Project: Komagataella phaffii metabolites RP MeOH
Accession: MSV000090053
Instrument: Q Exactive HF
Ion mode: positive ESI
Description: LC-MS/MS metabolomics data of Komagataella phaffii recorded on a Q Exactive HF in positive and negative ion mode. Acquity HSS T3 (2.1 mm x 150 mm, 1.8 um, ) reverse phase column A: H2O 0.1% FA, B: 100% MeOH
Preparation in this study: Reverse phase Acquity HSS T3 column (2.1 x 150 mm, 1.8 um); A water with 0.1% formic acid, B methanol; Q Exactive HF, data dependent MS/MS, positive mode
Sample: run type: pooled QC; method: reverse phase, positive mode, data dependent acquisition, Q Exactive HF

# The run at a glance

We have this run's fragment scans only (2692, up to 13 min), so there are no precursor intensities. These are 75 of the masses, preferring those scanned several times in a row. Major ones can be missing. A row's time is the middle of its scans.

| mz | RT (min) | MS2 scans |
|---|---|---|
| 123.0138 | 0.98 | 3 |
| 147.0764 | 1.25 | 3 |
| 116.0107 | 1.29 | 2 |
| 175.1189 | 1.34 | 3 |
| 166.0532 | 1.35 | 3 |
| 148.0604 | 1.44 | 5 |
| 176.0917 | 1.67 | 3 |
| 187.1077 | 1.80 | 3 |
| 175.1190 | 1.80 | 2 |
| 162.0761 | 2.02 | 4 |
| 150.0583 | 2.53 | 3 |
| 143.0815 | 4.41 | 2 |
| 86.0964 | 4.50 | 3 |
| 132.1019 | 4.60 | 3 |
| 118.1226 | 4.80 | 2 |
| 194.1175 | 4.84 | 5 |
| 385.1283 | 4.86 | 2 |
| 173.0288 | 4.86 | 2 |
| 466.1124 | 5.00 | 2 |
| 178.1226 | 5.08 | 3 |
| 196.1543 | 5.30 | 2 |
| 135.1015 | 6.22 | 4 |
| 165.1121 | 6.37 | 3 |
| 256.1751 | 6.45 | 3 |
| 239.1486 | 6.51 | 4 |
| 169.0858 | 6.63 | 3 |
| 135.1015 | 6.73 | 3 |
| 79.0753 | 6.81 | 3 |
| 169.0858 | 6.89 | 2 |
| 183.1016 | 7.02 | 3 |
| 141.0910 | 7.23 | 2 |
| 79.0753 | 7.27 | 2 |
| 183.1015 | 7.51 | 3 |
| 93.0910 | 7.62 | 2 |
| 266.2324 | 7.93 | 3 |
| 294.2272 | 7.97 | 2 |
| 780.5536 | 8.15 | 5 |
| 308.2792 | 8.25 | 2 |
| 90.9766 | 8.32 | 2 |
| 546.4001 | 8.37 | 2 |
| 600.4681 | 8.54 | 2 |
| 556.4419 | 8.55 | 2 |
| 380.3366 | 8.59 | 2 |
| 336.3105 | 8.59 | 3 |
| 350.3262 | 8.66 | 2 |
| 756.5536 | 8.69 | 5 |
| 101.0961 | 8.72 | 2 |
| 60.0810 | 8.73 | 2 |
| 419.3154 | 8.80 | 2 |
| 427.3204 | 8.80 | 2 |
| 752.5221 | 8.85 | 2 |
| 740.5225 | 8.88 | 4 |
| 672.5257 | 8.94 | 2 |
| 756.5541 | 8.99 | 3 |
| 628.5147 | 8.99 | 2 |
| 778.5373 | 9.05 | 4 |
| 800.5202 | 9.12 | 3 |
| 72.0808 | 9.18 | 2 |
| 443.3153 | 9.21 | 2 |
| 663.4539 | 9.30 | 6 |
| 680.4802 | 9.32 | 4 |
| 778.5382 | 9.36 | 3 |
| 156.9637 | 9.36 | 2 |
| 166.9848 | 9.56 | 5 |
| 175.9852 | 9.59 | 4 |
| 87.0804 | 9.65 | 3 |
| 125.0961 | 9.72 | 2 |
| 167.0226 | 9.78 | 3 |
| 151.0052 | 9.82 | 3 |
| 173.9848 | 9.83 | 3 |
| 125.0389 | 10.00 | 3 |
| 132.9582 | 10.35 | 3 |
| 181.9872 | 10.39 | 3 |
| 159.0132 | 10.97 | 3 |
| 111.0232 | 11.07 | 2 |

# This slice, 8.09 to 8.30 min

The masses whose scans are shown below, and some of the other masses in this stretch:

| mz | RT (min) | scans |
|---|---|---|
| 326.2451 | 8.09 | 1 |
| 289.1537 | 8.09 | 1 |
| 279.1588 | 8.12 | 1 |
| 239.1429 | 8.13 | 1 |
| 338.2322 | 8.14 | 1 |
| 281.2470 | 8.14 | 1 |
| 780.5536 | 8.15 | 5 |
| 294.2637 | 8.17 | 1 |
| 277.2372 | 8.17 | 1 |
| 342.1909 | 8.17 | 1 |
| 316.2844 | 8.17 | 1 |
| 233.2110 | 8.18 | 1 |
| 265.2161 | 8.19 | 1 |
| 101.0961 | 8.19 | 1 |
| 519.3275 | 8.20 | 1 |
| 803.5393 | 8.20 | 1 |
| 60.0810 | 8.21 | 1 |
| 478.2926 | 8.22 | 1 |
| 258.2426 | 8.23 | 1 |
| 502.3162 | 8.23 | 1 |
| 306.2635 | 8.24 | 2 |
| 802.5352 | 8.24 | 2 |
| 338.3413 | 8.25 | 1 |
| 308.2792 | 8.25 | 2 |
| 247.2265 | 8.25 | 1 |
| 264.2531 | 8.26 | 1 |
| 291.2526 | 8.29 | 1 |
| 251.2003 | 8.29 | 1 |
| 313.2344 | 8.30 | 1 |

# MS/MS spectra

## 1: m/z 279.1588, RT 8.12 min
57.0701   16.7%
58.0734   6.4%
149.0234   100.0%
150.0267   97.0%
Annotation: C16H23O4+; most likely C16H22O4 as [M+H]+. No structure assigned. Class: Benzene and substituted derivatives.
Annotated peaks: 149.0234 C8H5O3+ | 57.0701 C4H9+
Possible structures for C16H22O4 [M+H]+ (probability): Diisobutyl phthalate, CC(C)COC(=O)c1ccccc1C(=O)OCC(C)C (0.23) | Dibutyl phthalate, CCCCOC(=O)c1ccccc1C(=O)OCCCC (0.08) | Octyl hydrogen phthalate, CCCCCCCCOC(=O)c1ccccc1C(=O)O (0.07) | something else (0.62)

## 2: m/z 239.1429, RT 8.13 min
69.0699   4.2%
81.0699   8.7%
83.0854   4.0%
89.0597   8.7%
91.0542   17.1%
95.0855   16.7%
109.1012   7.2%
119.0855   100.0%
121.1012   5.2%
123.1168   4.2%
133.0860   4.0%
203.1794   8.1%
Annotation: Ion formula C17H19O+; adduct and structure open.
Annotated peaks: 123.1168 C9H15+ | 121.1012 C9H13+ | 119.0855 C9H11+ | 109.1012 C8H13+ | 95.0855 C7H11+ | 91.0542 C7H7+ | 83.0854 C6H11+ | 81.0699 C6H9+ | 69.0699 C5H9+

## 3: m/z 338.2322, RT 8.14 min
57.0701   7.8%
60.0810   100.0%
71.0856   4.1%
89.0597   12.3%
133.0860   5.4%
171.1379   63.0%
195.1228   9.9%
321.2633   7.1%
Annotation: Best ion formula, uncertain: C19H32NO4+.
Annotated peaks: 171.1379 C10H19O2+ | 71.0856 C5H11+ | 60.0810 C3H10N+ | 57.0701 C4H9+

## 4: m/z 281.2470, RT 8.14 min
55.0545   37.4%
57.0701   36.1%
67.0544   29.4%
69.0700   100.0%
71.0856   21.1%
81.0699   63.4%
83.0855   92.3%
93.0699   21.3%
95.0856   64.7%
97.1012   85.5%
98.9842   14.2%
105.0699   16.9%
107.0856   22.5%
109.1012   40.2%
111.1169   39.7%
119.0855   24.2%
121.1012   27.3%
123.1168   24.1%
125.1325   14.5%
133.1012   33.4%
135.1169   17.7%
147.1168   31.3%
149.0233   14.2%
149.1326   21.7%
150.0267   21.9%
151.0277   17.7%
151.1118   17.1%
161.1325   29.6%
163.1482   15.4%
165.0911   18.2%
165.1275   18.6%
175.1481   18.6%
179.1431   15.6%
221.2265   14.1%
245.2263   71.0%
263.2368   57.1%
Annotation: Ion formula C18H33O2+; adduct and structure open. Class: Fatty Acyls.
Annotated peaks: 263.2368 C18H31O+ (loss of H2O) | 245.2263 C18H29+ (loss of 2 H2O) | 221.2265 C16H29+ (loss of C2H4O2) | 179.1431 C12H19O+ | 165.1275 C11H17O+ | 163.1482 C12H19+ | 151.1118 C10H15O+ | 149.1326 C11H17+ | 147.1168 C11H15+ | 135.1169 C10H15+ | 133.1012 C10H13+ | 125.1325 C9H17+ | 123.1168 C9H15+ | 121.1012 C9H13+ | 119.0855 C9H11+ | 111.1169 C8H15+ | 109.1012 C8H13+ | 107.0856 C8H11+ | 105.0699 C8H9+ | 97.1012 C7H13+ | 95.0856 C7H11+ | 93.0699 C7H9+ | 83.0855 C6H11+ | 81.0699 C6H9+ | 71.0856 C5H11+ | 69.0700 C5H9+ | 67.0544 C5H7+ | 57.0701 C4H9+ | 55.0545 C4H7+

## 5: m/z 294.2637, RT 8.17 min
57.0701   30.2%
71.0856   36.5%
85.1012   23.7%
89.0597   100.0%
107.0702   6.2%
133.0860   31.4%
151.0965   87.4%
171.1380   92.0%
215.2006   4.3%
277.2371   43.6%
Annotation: Tentatively 2-[2-(2-nonoxyethoxy)ethoxy]ethanol, CCCCCCCCCOCCOCCOCCO or a related isomer (C15H32O4, [M+NH4]+). Class: Organooxygen compounds.
Annotated peaks: 277.2371 C15H33O4+ (loss of NH3) | 215.2006 C13H27O2+ | 151.0965 C6H15O4+ | 107.0702 C4H11O3+ | 85.1012 C6H13+ | 71.0856 C5H11+ | 57.0701 C4H9+
Possible structures for C15H32O4 [M+NH4]+ (probability): 2-[2-(2-nonoxyethoxy)ethoxy]ethanol, CCCCCCCCCOCCOCCOCCO (0.41) | 2-[2-[2-(3-methyloctoxy)ethoxy]ethoxy]ethanol, CCCCCC(C)CCOCCOCCOCCO (0.04) | 2-[2-[2-(7-methyloctoxy)ethoxy]ethoxy]ethanol, CC(C)CCCCCCOCCOCCOCCO (0.03) | something else (0.52)

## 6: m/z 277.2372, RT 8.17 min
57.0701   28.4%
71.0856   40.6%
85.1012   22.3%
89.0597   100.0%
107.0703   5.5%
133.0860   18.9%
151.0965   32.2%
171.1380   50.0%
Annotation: Comes out with scan 5, and the two masses fit one molecule, C15H32O4, as [M+NH4]+ there and [M+H]+ here. Tentatively 2-[2-(2-nonoxyethoxy)ethoxy]ethanol, CCCCCCCCCOCCOCCOCCO (C15H32O4, [M+H]+). Class: Organooxygen compounds.
Annotated peaks: 151.0965 C6H15O4+ | 107.0703 C4H11O3+ | 85.1012 C6H13+ | 71.0856 C5H11+ | 57.0701 C4H9+
Possible structures for C15H32O4 [M+H]+ (probability): 2-[2-(2-nonoxyethoxy)ethoxy]ethanol, CCCCCCCCCOCCOCCOCCO (0.62) | something else (0.38)

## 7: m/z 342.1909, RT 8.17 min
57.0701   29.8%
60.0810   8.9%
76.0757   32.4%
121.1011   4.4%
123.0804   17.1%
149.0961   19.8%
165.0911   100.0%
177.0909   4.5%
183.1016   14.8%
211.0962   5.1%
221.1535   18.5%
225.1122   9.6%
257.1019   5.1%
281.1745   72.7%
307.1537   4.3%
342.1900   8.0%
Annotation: Ion formula C17H28NO6+; adduct and structure open.
Annotated peaks: 342.1900 C17H28NO6+ (precursor) | 307.1537 C17H23O5+ (loss of H2O + NH3) | 281.1745 C16H25O4+ (loss of CH3NO2) | 257.1019 C12H17O6+ (loss of C5H11N) | 225.1122 C12H17O4+ | 221.1535 C14H21O2+ | 211.0962 C11H15O4+ | 183.1016 C10H15O3+ | 177.0909 C11H13O2+ | 165.0911 C10H13O2+ | 149.0961 C10H13O+ | 123.0804 C8H11O+ | 121.1011 C9H13+ | 57.0701 C4H9+

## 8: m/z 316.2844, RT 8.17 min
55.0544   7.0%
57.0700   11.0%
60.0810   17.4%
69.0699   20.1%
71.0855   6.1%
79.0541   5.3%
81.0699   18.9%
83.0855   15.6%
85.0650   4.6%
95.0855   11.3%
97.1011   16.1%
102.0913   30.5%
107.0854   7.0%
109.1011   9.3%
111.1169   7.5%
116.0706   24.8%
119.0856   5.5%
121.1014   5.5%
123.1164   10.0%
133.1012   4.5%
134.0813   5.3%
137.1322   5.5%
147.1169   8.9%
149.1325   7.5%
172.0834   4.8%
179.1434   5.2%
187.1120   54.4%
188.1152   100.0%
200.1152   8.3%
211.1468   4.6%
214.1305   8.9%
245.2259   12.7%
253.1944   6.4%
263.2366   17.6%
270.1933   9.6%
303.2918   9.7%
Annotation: Ion formula C18H38NO3+; adduct and structure open.
Annotated peaks: 263.2366 C18H31O+ (loss of 2 H2O + NH3) | 245.2259 C18H29+ | 149.1325 C11H17+ | 147.1169 C11H15+ | 137.1322 C10H17+ | 133.1012 C10H13+ | 123.1164 C9H15+ | 121.1014 C9H13+ | 119.0856 C9H11+ | 111.1169 C8H15+ | 109.1011 C8H13+ | 107.0854 C8H11+ | 97.1011 C7H13+ | 95.0855 C7H11+ | 85.0650 C5H9O+ | 83.0855 C6H11+ | 81.0699 C6H9+ | 79.0541 C6H7+ | 71.0855 C5H11+ | 69.0699 C5H9+ | 57.0700 C4H9+ | 55.0544 C4H7+

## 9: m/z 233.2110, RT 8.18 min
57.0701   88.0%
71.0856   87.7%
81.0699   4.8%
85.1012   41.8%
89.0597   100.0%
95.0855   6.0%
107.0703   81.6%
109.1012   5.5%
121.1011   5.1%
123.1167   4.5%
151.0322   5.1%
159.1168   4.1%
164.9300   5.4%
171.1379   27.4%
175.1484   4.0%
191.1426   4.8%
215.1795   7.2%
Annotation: C13H29O3+; most likely C13H28O3 as [M+H]+. No structure assigned.
Annotated peaks: 171.1379 C10H19O2+ | 123.1167 C9H15+ | 121.1011 C9H13+ | 109.1012 C8H13+ | 107.0703 C4H11O3+ | 95.0855 C7H11+ | 85.1012 C6H13+ | 81.0699 C6H9+ | 71.0856 C5H11+ | 57.0701 C4H9+
Possible structures for C13H28O3 [M+H]+ (probability): 2-(2-nonoxyethoxy)ethanol, CCCCCCCCCOCCOCCO (0.33) | 2-[2-(7-methyloctoxy)ethoxy]ethanol, CC(C)CCCCCCOCCOCCO (0.03) | something else (0.64)

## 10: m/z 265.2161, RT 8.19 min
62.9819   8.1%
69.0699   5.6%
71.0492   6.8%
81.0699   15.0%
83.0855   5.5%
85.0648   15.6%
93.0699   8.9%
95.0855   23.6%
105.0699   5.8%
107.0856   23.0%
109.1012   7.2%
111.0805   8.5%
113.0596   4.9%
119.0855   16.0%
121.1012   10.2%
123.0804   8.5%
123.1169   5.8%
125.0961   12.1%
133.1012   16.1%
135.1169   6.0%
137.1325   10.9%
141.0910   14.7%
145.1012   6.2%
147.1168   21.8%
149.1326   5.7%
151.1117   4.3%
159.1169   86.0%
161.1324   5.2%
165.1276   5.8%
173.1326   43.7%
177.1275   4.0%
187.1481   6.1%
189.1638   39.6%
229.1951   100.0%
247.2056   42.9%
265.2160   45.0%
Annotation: Ion formula C17H29O2+; adduct and structure open.
Annotated peaks: 265.2160 C17H29O2+ (precursor) | 247.2056 C17H27O+ (loss of H2O) | 229.1951 C17H25+ (loss of 2 H2O) | 189.1638 C14H21+ (loss of C3H8O2) | 187.1481 C14H19+ | 177.1275 C12H17O+ (loss of C5H12O) | 165.1276 C11H17O+ | 161.1324 C12H17+ | 151.1117 C10H15O+ | 149.1326 C11H17+ | 147.1168 C11H15+ | 145.1012 C11H13+ | 141.0910 C8H13O2+ | 137.1325 C10H17+ | 135.1169 C10H15+ | 133.1012 C10H13+ | 125.0961 C8H13O+ | 123.1169 C9H15+ | 123.0804 C8H11O+ | 121.1012 C9H13+ | 119.0855 C9H11+ | 113.0596 C6H9O2+ | 111.0805 C7H11O+ | 109.1012 C8H13+ | 107.0856 C8H11+ | 105.0699 C8H9+ | 95.0855 C7H11+ | 93.0699 C7H9+ | 85.0648 C5H9O+ | 83.0855 C6H11+ | 81.0699 C6H9+ | 71.0492 C4H7O+ | 69.0699 C5H9+

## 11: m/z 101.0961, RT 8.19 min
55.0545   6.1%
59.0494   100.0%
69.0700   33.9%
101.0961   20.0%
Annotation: Ion formula C6H13O+; adduct and structure open.
Annotated peaks: 101.0961 C6H13O+ (precursor) | 69.0700 C5H9+ (loss of CH4O) | 59.0494 C3H7O+ (loss of C3H6) | 55.0545 C4H7+ (loss of C2H6O)

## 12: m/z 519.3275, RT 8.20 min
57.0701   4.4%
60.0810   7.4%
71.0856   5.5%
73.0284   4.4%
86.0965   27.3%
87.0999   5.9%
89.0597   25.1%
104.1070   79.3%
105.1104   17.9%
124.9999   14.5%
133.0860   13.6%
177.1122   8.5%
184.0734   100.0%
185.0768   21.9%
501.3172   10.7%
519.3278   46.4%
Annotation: Neutral losses: H2O to 501.3172. By mass alone: 133.0860 C6H13O3+, 104.1070 C5H14NO+, 89.0597 C4H9O2+, 86.0965 C5H12N+, 71.0856 C5H11+, 60.0810 C3H10N+. No confident formula. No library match.

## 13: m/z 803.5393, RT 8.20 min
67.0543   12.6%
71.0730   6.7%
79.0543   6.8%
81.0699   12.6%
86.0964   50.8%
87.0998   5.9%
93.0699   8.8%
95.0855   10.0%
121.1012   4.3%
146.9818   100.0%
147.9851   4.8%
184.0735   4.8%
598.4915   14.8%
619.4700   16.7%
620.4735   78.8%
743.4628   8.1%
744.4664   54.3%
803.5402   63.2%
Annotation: Probably PC 36:5, C44H78NO8P, as [M+Na]+. What was isolated is the M+1 isotope of that ion.

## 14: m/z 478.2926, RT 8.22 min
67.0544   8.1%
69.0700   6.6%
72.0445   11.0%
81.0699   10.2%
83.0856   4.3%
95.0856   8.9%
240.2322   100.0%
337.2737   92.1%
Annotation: Level 3: LPE 18:2 | C23H44NO7P | [M+H]+. The chain is known only by its carbons and double bonds.
Annotated peaks: 337.2737 C21H37O3+ | 240.2322 C15H30NO+ | 95.0856 C7H11+ | 83.0856 C6H11+ | 81.0699 C6H9+ | 72.0445 C3H6NO+ | 69.0700 C5H9+ | 67.0544 C5H7+

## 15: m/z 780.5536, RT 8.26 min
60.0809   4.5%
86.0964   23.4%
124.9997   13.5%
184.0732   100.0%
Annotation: [M+H]+ of PC 36:5, C44H78NO8P (rule-based lipid annotation).
Annotated peaks: 184.0732 C5H15NO4P+ | 124.9997 C2H6O4P+ | 86.0964 C5H12N+ | 60.0809 C3H10N+

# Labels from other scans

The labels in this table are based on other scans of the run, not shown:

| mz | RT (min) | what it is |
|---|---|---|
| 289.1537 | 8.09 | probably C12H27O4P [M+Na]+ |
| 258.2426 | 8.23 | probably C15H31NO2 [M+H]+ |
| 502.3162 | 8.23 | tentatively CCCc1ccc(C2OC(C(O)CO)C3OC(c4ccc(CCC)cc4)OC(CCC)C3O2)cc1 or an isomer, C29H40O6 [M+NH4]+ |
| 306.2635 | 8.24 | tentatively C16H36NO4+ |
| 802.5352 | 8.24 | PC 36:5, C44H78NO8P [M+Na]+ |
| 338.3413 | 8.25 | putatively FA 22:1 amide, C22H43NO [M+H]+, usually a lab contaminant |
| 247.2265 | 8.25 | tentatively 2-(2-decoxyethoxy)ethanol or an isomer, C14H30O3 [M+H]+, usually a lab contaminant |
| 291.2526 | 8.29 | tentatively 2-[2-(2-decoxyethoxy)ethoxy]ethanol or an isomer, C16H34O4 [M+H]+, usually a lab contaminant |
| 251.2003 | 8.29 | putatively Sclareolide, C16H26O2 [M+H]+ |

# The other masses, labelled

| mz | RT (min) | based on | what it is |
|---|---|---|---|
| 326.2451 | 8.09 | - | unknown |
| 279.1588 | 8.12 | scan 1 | probably C16H22O4 [M+H]+ |
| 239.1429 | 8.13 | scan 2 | C17H19O+ |
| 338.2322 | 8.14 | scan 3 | tentatively C19H32NO4+ |
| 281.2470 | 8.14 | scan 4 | C18H33O2+ |
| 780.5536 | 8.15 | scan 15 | PC 36:5, C44H78NO8P [M+H]+ |
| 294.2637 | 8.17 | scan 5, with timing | probably [M+NH4]+ of the molecule that gives 277.2372 (tentatively 2-[2-(2-nonoxyethoxy)ethoxy]ethanol), usually a lab contaminant |
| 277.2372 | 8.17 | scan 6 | tentatively 2-[2-(2-nonoxyethoxy)ethoxy]ethanol, C15H32O4 [M+H]+, usually a lab contaminant |
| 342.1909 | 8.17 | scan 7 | C17H28NO6+ |
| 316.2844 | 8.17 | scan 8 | C18H38NO3+ |
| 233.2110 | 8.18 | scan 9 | probably C13H28O3 [M+H]+ |
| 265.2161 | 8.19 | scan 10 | C17H29O2+ |
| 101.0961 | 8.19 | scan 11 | C6H13O+ |
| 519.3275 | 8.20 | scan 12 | unknown |
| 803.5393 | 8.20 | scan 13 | perhaps an isotope peak of C44H78NNaO8P+ |
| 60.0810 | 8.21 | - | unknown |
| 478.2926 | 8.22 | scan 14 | LPE 18:2, C23H44NO7P [M+H]+ |
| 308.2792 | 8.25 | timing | probably [M+NH4]+ of the molecule that gives 291.2526 (tentatively 2-[2-(2-decoxyethoxy)ethoxy]ethanol or an isomer), usually a lab contaminant |
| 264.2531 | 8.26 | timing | probably [M+NH4]+ of the molecule that gives 247.2265 (tentatively 2-(2-decoxyethoxy)ethanol or an isomer), usually a lab contaminant |
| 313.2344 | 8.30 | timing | probably [M+Na]+ of the molecule that gives 291.2526 (tentatively 2-[2-(2-decoxyethoxy)ethoxy]ethanol or an isomer), usually a lab contaminant |

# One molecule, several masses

- At 8.17 min, 2 masses probably come from one molecule, tentatively 2-[2-(2-nonoxyethoxy)ethoxy]ethanol (C15H32O4), usually a lab contaminant: 277.2372 [M+H]+ and 294.2637 [M+NH4]+.
- At 8.25 min, 2 masses probably come from one molecule, tentatively 2-(2-decoxyethoxy)ethanol or an isomer (C14H30O3), usually a lab contaminant: 247.2265 [M+H]+ and 264.2531 [M+NH4]+.
- At 8.29 min, 3 masses probably come from one molecule, tentatively 2-[2-(2-decoxyethoxy)ethoxy]ethanol or an isomer (C16H34O4), usually a lab contaminant: 291.2526 [M+H]+, 313.2344 [M+Na]+ and 308.2792 [M+NH4]+.